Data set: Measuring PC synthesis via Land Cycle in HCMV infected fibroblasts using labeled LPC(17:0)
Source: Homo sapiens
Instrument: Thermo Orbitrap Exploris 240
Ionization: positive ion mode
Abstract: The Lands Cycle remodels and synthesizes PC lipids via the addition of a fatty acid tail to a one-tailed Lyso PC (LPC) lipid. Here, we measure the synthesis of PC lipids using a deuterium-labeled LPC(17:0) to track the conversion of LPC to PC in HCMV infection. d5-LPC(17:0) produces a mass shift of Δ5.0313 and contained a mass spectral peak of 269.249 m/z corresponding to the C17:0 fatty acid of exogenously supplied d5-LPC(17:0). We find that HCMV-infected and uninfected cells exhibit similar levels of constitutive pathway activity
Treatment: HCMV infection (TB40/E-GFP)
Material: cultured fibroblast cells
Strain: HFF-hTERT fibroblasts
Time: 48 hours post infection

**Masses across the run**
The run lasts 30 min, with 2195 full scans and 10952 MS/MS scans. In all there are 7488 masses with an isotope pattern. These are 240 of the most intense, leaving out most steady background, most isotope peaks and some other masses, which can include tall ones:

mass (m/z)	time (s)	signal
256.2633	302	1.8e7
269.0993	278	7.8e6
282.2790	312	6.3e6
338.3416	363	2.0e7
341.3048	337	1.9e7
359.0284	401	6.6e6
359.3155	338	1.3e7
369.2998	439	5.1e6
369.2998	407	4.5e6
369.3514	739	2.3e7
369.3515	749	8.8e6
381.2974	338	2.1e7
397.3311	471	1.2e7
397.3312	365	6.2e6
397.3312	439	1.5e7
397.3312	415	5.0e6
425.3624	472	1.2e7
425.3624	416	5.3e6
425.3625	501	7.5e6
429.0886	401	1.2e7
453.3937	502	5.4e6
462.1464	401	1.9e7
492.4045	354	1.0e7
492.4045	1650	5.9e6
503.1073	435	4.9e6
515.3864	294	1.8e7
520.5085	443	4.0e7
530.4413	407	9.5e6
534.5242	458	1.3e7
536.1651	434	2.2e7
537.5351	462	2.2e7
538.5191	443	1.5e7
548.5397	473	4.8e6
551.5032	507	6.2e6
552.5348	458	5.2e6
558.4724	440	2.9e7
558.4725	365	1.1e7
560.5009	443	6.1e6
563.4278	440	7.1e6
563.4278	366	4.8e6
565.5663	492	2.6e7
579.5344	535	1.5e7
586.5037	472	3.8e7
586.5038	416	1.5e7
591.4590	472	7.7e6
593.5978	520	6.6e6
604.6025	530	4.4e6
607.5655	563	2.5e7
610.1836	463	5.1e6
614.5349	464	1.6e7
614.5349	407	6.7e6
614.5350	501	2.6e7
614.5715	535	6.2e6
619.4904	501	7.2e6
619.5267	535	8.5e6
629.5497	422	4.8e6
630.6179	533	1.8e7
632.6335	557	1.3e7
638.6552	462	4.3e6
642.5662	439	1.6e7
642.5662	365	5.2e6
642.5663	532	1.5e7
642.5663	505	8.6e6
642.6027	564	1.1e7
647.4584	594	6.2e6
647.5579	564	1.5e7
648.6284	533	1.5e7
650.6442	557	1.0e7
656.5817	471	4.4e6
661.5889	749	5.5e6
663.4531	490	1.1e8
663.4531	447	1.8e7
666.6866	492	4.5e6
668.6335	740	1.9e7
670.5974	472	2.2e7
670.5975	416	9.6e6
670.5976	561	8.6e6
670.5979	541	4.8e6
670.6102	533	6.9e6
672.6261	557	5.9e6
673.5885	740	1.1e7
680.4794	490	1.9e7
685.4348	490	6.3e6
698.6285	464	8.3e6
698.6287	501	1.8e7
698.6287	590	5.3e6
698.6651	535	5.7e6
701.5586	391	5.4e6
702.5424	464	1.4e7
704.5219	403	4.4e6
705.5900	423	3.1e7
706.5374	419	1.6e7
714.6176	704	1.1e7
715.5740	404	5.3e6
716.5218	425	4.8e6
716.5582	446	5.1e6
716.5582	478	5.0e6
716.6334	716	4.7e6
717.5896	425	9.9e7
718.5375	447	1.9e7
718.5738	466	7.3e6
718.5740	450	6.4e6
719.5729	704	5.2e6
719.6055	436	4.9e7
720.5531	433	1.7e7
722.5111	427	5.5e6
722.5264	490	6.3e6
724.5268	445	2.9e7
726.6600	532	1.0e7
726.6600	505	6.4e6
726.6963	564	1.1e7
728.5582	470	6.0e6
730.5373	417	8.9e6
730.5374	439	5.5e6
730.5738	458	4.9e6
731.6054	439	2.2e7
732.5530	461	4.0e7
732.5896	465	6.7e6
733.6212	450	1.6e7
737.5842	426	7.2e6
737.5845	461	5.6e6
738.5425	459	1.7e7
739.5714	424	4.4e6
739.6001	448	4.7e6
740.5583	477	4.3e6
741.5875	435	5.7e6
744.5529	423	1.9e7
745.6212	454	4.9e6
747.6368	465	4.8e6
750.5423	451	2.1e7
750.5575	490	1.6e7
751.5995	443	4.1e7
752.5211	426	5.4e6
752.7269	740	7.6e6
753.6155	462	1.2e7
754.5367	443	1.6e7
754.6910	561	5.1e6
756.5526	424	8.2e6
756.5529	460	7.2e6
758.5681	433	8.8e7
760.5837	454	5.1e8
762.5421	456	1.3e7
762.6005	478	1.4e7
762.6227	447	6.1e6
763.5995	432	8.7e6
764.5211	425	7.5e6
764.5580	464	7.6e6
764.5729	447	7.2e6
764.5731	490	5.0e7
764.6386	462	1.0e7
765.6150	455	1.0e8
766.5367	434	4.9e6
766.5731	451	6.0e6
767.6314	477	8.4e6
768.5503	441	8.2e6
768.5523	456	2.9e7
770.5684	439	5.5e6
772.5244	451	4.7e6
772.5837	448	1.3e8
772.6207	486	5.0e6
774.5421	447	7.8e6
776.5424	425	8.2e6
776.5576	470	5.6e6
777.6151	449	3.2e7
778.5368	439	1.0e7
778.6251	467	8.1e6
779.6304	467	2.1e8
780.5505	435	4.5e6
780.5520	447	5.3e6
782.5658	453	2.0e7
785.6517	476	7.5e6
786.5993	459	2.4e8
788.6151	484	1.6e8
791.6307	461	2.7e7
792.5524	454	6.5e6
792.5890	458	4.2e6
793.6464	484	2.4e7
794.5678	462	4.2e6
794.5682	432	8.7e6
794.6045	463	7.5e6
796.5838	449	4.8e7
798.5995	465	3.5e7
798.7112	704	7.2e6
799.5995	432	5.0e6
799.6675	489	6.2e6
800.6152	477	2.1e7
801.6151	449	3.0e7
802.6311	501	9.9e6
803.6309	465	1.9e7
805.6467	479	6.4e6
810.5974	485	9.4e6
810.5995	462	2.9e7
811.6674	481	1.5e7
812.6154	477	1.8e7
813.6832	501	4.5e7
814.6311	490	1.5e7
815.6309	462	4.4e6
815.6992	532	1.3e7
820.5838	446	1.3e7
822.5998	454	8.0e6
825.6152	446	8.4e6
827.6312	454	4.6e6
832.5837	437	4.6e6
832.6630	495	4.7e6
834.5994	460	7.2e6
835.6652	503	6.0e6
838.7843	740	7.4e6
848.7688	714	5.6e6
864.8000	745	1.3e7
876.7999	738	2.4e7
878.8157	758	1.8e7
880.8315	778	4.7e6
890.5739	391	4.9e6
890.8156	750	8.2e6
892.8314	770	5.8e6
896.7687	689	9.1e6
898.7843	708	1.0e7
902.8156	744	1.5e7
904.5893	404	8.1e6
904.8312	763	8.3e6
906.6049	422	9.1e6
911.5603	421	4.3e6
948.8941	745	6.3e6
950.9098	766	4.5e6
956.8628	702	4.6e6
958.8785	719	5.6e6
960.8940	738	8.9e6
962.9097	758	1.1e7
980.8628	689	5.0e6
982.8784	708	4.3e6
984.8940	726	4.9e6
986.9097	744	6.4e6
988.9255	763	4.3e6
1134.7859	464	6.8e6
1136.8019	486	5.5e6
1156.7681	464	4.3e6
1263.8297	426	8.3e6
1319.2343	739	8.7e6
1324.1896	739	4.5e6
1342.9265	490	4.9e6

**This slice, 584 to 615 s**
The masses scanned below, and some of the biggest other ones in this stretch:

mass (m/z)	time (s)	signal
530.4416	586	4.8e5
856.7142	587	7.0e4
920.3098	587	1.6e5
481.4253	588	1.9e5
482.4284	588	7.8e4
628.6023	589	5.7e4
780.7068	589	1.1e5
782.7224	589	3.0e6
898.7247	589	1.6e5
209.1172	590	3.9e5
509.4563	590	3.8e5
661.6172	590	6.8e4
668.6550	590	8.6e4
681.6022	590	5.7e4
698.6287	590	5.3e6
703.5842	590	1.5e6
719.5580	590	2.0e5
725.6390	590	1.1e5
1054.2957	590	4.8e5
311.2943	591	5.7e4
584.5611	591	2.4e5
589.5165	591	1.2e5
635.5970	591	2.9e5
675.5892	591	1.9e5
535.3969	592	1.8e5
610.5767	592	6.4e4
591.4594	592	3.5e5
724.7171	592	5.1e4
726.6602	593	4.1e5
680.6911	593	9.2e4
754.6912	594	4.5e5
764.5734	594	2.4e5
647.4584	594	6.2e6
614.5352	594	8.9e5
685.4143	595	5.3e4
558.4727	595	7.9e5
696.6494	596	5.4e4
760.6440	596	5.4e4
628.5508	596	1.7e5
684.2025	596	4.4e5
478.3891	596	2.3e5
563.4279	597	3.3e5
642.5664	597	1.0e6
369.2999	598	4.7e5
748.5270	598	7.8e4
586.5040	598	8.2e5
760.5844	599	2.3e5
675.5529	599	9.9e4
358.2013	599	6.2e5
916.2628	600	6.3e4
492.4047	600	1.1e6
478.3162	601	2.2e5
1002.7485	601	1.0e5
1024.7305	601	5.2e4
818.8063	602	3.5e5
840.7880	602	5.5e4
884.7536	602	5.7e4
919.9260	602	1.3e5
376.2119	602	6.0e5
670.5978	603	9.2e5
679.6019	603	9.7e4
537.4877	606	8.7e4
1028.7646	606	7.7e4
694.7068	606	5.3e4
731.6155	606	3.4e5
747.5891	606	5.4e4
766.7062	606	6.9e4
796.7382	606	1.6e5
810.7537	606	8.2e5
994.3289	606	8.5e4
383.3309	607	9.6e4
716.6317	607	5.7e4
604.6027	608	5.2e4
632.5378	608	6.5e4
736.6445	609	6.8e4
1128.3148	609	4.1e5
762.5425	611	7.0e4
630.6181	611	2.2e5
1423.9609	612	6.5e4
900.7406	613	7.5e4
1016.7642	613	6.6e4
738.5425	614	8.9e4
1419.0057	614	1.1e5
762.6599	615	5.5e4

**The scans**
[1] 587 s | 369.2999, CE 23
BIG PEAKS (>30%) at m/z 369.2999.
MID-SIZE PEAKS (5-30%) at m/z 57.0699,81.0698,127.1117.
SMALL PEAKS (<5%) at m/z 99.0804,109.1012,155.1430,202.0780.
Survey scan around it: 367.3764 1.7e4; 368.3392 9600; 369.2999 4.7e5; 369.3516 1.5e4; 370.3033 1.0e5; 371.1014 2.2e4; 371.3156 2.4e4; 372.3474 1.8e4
The ion is C22H41O4+. Confidence 1.00. Class: Fatty Acyls. May be an in-source fragment.
Fragment ions:
369.2999 = C22H41O4+ (precursor)
155.1430 = C10H19O+
127.1117 = C8H15O+
109.1012 = C8H13+
99.0804 = C6H11O+
81.0698 = C6H9+
57.0699 = C4H9+

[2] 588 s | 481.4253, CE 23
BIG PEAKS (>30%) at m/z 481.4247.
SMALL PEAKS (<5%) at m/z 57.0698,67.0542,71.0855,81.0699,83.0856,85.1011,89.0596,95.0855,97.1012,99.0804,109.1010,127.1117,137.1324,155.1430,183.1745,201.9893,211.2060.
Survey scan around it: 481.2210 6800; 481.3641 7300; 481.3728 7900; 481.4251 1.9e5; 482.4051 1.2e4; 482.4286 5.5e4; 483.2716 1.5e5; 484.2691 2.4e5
The ion is C30H57O4+. Confidence 0.99. Class: Glycerolipids. May be an in-source fragment.
Fragment ions:
481.4247 = C30H57O4+ (precursor)
211.2060 = C14H27O+
183.1745 = C12H23O+
155.1430 = C10H19O+
137.1324 = C10H17+
127.1117 = C8H15O+
109.1010 = C8H13+
99.0804 = C6H11O+
97.1012 = C7H13+
95.0855 = C7H11+
85.1011 = C6H13+
83.0856 = C6H11+
81.0699 = C6H9+
71.0855 = C5H11+
67.0542 = C5H7+
57.0698 = C4H9+

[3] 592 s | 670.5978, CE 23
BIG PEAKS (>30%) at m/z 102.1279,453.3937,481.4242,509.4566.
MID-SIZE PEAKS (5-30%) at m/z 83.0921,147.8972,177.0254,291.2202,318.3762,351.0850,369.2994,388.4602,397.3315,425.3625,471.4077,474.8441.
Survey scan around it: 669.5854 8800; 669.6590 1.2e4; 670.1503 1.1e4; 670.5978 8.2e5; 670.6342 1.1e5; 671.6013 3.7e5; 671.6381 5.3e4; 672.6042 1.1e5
The ion is C40H80NO6+. Confidence 0.99. Class: Glycerolipids.
Fragment ions:
509.4566 = C32H61O4+
481.4242 = C30H57O4+
453.3937 = C28H53O4+
425.3625 = C26H49O4+
397.3315 = C24H45O4+
369.2994 = C22H41O4+

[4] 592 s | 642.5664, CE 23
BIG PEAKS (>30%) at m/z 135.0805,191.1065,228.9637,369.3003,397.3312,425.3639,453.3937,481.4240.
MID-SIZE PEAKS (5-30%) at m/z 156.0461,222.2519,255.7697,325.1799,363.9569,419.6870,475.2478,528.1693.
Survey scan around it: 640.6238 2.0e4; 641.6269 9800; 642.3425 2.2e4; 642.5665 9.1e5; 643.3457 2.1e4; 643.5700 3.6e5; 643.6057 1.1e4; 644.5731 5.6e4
Tentative composition C38H76NO6+.
Fragment ions:
481.4240 = C30H57O4+
453.3937 = C28H53O4+
397.3312 = C24H45O4+
369.3003 = C22H41O4+
191.1065 = C12H15O2+
135.0805 = C9H11O+

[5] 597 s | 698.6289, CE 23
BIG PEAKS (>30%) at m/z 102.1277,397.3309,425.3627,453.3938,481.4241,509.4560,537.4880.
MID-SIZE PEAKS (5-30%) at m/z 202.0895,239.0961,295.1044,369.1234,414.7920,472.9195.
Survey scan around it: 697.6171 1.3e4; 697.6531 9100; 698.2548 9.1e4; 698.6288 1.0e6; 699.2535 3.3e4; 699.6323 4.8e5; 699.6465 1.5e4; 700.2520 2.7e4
The ion is C42H84NO6+. Confidence 0.99. Class: Glycerolipids.
Fragment ions:
537.4880 = C34H65O4+
509.4560 = C32H61O4+
481.4241 = C30H57O4+
453.3938 = C28H53O4+
425.3627 = C26H49O4+
397.3309 = C24H45O4+

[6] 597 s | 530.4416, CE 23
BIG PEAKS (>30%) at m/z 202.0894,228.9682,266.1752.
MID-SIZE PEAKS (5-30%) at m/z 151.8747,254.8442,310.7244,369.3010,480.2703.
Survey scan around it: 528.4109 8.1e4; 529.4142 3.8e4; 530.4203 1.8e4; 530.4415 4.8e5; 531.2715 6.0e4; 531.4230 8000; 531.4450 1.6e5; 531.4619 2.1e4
Tentative composition C30H60NO6+. A better scan would help confirm this. Much of the strong signal is not assigned to this ion.

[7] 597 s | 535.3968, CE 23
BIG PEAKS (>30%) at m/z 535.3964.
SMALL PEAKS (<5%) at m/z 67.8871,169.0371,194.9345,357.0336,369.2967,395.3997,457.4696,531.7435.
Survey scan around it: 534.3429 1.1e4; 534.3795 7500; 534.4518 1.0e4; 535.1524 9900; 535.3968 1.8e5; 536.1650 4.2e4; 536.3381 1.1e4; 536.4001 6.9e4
Tentative composition C30H56NaO6+. This ion alone may not settle the call.

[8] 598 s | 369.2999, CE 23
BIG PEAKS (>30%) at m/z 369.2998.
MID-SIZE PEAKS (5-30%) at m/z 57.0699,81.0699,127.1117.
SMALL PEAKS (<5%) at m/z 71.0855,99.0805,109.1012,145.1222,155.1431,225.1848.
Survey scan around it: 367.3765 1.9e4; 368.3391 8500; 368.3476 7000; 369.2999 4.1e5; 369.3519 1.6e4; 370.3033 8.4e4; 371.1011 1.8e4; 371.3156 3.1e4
The ion is C22H41O4+. Confidence 1.00. Class: Fatty Acyls. May be an in-source fragment.
Fragment ions:
369.2998 = C22H41O4+ (precursor)
225.1848 = C14H25O2+
155.1431 = C10H19O+
145.1222 = C8H17O2+
127.1117 = C8H15O+
109.1012 = C8H13+
99.0805 = C6H11O+
81.0699 = C6H9+
71.0855 = C5H11+
57.0699 = C4H9+

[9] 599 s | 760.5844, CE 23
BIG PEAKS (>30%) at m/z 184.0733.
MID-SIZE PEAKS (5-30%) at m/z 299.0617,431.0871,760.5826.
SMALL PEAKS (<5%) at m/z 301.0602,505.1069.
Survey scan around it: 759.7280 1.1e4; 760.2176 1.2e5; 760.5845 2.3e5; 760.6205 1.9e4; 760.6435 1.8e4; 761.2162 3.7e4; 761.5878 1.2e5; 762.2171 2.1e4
Lipid: PC 34:1 (C42H82NO8P, [M+H]+).
Fragment ions:
760.5826 = C42H83NO8P+ (precursor)
184.0733 = C5H15NO4P+

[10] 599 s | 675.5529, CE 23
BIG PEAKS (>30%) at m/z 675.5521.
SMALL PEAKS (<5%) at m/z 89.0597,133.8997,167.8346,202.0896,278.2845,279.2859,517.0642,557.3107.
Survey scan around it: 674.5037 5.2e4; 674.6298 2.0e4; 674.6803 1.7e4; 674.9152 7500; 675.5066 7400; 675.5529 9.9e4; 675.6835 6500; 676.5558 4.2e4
The ion is C40H76NaO6+. This ion alone may not settle the call.

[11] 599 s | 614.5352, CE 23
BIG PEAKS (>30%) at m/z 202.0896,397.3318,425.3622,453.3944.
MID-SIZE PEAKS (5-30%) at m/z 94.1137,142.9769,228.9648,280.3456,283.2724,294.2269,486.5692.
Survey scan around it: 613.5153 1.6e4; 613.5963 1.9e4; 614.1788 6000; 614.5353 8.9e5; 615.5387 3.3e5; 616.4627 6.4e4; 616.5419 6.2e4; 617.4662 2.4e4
Tentative composition C36H72NO6+.
Fragment ions:
453.3944 = C28H53O4+
425.3622 = C26H49O4+
397.3318 = C24H45O4+
294.2269 = C14H32NO5+

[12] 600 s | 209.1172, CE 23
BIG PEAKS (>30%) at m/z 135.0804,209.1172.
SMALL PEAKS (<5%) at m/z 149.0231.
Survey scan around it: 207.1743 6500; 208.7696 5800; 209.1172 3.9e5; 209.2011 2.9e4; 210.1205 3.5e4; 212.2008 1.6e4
Likely formula C12H16O3 ([M+H]+, ion C12H17O3+). Confidence 0.84.
Fragment ions:
209.1172 = C12H17O3+ (precursor)
135.0804 = C9H11O+ (C3H6O2 lost)

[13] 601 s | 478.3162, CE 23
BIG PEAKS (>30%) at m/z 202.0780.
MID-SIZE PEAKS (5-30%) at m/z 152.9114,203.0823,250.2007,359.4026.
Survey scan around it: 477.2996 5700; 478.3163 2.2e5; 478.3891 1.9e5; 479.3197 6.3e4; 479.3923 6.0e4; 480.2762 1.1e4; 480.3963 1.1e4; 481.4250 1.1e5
Tentative composition C27H44NO6+. A better scan would help confirm this. Confidence 0.72.
Fragment ions:
250.2007 = C12H28NO4+
202.0780 = C16H10+•

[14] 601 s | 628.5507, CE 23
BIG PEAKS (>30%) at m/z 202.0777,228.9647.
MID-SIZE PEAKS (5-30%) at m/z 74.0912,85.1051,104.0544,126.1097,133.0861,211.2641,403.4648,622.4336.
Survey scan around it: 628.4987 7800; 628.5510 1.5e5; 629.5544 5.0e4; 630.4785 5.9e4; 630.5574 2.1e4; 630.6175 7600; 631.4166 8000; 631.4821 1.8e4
Tentative composition C37H74NO6+. A better scan would help confirm this. Much of the strong signal is not assigned to this ion.

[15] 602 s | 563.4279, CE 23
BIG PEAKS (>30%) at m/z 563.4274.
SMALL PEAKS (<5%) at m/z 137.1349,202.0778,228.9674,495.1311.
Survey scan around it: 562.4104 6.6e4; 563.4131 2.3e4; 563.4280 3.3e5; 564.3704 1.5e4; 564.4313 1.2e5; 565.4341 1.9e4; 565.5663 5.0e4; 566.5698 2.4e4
The ion is C32H60NaO6+. This ion alone may not settle the call.

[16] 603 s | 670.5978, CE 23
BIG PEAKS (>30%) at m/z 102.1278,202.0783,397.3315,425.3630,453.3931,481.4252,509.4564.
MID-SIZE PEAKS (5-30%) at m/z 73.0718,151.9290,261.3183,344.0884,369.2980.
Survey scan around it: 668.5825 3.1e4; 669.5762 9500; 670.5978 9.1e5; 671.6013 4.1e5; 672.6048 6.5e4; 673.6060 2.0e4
The ion is C40H80NO6+. Confidence 0.97. Class: Glycerolipids.
Fragment ions:
509.4564 = C32H61O4+
481.4252 = C30H57O4+
453.3931 = C28H53O4+
425.3630 = C26H49O4+
397.3315 = C24H45O4+

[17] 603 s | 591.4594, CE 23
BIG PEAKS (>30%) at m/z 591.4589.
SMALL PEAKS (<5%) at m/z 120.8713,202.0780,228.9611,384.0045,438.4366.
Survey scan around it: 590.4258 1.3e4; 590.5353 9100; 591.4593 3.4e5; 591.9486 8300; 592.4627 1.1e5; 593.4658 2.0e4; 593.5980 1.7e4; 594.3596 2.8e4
The ion is C34H64NaO6+. This ion alone may not settle the call.

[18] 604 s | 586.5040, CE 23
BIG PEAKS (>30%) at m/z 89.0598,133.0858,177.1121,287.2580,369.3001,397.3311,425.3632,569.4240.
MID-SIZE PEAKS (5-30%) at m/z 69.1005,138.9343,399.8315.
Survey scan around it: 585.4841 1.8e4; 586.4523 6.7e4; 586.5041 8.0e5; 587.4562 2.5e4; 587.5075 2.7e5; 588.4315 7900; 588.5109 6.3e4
Tentative composition C34H68NO6+.
Fragment ions:
425.3632 = C26H49O4+
397.3311 = C24H45O4+
369.3001 = C22H41O4+
287.2580 = C17H35O3+

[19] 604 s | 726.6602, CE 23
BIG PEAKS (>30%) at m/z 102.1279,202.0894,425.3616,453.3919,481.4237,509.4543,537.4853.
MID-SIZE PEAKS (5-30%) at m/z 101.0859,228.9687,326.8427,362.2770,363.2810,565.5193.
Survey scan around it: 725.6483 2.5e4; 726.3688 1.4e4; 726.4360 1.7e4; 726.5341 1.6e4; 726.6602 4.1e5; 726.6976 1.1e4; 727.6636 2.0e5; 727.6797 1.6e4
The ion is C44H88NO6+.

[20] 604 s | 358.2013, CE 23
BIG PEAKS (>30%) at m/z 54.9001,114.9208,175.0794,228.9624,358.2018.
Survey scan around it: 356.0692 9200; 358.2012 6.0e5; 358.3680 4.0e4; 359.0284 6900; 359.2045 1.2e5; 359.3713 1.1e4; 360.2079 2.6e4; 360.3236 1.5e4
Tentative composition C21H28NO4+.

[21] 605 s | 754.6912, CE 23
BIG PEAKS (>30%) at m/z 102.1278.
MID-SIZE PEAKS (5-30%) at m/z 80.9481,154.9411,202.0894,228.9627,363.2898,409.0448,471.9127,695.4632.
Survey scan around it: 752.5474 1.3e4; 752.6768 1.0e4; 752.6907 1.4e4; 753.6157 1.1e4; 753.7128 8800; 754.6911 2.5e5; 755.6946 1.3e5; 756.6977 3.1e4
The ion is C46H92NO6+.

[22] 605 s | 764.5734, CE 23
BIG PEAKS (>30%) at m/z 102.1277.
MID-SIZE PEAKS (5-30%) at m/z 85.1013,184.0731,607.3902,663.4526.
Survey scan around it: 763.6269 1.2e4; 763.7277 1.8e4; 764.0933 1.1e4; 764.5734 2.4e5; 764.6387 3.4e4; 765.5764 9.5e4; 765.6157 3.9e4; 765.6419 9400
No confident formula. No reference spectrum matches.

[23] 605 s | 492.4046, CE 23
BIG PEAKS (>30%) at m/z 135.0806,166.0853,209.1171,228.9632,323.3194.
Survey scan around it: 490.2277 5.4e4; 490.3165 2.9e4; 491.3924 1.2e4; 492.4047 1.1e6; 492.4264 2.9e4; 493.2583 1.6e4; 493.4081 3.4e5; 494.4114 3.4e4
The ion is C30H54NO4+. Confidence 0.92.
Fragment ions:
209.1171 = C12H17O3+
166.0853 = C9H12NO2+
135.0806 = C9H11O+

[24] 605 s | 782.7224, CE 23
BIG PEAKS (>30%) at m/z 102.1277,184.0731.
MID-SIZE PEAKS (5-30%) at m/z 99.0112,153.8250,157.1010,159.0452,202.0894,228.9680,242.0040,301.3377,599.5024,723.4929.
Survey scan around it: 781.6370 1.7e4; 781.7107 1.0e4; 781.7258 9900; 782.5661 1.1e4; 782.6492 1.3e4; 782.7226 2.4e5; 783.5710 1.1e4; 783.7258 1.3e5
No confident formula. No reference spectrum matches.

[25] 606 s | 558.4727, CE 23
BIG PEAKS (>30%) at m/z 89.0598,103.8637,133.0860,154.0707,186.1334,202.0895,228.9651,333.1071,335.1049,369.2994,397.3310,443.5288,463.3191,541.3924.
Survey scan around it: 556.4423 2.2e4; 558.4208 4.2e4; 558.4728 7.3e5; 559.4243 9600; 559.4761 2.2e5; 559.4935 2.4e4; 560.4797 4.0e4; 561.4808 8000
The ion is C32H64NO6+. Much of the strong signal is not assigned to this ion.

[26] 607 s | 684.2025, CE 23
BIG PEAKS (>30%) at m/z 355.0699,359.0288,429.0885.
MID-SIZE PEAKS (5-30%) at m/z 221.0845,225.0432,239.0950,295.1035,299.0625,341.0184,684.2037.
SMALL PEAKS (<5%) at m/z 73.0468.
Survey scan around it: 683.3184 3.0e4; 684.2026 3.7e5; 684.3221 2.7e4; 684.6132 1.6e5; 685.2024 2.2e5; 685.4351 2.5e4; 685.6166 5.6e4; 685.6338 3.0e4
Likely siloxane background ion. Confidence 0.95.

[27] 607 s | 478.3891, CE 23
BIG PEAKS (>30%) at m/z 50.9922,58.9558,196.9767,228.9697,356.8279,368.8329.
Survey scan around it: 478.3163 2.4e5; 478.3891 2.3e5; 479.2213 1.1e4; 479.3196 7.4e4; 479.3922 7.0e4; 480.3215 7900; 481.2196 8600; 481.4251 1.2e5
Tentative composition C29H52NO4+. A better scan would help confirm this. Much of the strong signal is not assigned to this ion. The spectrum may be mixed.

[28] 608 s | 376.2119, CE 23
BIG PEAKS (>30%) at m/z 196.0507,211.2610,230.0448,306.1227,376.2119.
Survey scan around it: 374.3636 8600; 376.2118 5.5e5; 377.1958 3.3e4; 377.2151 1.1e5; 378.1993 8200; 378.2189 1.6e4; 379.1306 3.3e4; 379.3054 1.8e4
Tentative composition C21H30NO5+. A better scan would help confirm this.

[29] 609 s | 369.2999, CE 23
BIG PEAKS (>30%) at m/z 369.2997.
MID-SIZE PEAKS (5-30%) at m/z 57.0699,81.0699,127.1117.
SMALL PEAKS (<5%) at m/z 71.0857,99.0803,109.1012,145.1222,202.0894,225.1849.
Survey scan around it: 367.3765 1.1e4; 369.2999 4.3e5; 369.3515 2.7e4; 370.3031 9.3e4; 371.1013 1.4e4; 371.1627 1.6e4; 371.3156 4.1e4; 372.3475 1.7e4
The ion is C22H41O4+. Confidence 1.00. Class: Fatty Acyls. May be an in-source fragment.
Fragment ions:
369.2997 = C22H41O4+ (precursor)
225.1849 = C14H25O2+
145.1222 = C8H17O2+
127.1117 = C8H15O+
109.1012 = C8H13+
99.0803 = C6H11O+
81.0699 = C6H9+
71.0857 = C5H11+
57.0699 = C4H9+

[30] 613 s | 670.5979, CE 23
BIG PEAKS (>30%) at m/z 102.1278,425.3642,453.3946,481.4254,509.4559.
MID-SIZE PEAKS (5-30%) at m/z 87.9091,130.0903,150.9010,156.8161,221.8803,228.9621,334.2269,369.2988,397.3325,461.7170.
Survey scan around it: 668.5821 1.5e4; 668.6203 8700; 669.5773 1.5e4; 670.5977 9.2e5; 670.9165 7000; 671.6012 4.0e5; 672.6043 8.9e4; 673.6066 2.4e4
The ion is C40H80NO6+. Confidence 0.99. Class: Glycerolipids.
Fragment ions:
509.4559 = C32H61O4+
481.4254 = C30H57O4+
453.3946 = C28H53O4+
369.2988 = C22H41O4+

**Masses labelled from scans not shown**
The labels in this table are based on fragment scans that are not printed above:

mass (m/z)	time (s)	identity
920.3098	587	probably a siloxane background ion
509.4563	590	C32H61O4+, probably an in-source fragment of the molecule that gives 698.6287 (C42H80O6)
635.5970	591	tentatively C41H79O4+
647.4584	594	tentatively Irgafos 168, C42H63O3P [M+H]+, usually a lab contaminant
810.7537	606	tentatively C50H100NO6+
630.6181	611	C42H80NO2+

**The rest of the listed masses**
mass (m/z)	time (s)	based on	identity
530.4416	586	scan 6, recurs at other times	tentatively C30H60NO6+ (the spectrum may be mixed) (perhaps background, or a peak's tail)
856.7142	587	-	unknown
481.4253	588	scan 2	C30H57O4+
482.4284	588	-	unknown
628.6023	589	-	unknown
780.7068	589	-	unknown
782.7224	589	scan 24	unknown
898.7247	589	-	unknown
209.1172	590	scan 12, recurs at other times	probably C12H16O3 [M+H]+ (perhaps background, or a peak's tail)
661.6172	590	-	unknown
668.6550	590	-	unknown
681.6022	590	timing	probably [M+H]+ of the molecule that gives 698.6287 (C42H80O6)
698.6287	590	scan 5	C42H84NO6+, which with 681.6022, 703.5842, 719.5580 and 509.4563 fits [M+NH4]+ of C42H80O6
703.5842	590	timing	probably [M+Na]+ of the molecule that gives 698.6287 (C42H80O6)
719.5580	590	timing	probably [M+K]+ of the molecule that gives 698.6287 (C42H80O6)
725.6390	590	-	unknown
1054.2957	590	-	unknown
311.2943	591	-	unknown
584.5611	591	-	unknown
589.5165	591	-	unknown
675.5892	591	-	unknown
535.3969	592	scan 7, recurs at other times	tentatively C30H56NaO6+ (perhaps background, or a peak's tail)
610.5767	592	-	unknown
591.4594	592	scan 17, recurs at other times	probably C34H64NaO6+ (perhaps background, or a peak's tail)
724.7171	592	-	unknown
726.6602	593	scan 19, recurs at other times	probably C44H88NO6+ (perhaps background, or a peak's tail)
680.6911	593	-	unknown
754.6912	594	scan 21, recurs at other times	probably C46H92NO6+ (perhaps background, or a peak's tail)
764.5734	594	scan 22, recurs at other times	unknown (perhaps background, or a peak's tail)
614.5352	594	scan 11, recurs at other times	tentatively C36H72NO6+ (perhaps background, or a peak's tail)
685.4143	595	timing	probably [M+K]+ of the molecule that gives 647.4584 (tentatively Irgafos 168), usually a lab contaminant
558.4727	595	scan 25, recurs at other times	probably C32H64NO6+ (the spectrum may be mixed) (perhaps background, or a peak's tail)
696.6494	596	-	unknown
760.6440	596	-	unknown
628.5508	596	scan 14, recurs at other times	tentatively C37H74NO6+ (the spectrum may be mixed) (perhaps background, or a peak's tail)
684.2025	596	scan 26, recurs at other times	probably a siloxane background ion (perhaps background, or a peak's tail)
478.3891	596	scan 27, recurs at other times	tentatively C29H52NO4+ (the spectrum may be mixed) (perhaps background, or a peak's tail)
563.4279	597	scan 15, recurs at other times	probably C32H60NaO6+ (perhaps background, or a peak's tail)
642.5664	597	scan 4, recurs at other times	tentatively C38H76NO6+ (perhaps background, or a peak's tail)
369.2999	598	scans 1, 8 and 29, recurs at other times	C22H41O4+ (perhaps background, or a peak's tail)
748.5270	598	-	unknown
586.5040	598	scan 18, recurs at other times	tentatively C34H68NO6+ (perhaps background, or a peak's tail)
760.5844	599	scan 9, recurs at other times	PC 34:1, C42H82NO8P [M+H]+ (perhaps background, or a peak's tail)
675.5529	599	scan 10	probably C40H76NaO6+
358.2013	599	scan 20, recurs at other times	tentatively C21H28NO4+ (perhaps background, or a peak's tail)
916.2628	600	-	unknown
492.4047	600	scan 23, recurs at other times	C30H54NO4+ (perhaps background, or a peak's tail)
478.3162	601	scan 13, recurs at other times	tentatively C27H44NO6+ (perhaps background, or a peak's tail)
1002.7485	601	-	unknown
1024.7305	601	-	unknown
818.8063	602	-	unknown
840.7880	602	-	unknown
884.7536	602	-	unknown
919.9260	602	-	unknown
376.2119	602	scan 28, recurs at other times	tentatively C21H30NO5+ (perhaps background, or a peak's tail)
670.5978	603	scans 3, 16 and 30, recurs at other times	C40H80NO6+ (perhaps background, or a peak's tail)
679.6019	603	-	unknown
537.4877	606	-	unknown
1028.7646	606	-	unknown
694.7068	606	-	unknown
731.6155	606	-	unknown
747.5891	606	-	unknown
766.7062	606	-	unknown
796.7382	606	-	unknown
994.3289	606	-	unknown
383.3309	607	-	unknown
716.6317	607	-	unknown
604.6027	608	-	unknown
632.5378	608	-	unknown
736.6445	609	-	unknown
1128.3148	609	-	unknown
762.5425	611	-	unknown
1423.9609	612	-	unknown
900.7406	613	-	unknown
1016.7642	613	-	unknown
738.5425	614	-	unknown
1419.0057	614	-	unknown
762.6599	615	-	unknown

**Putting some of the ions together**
- At 590 s, 5 masses probably come from one molecule, C42H80O6: 698.6287 [M+NH4]+, 681.6022 [M+H]+, 703.5842 [M+Na]+, 719.5580 [M+K]+ and 509.4563 fragment.
- At 594 s, 2 masses probably come from one molecule, tentatively Irgafos 168 (C42H63O3P), usually a lab contaminant: 647.4584 [M+H]+ and 685.4143 [M+K]+.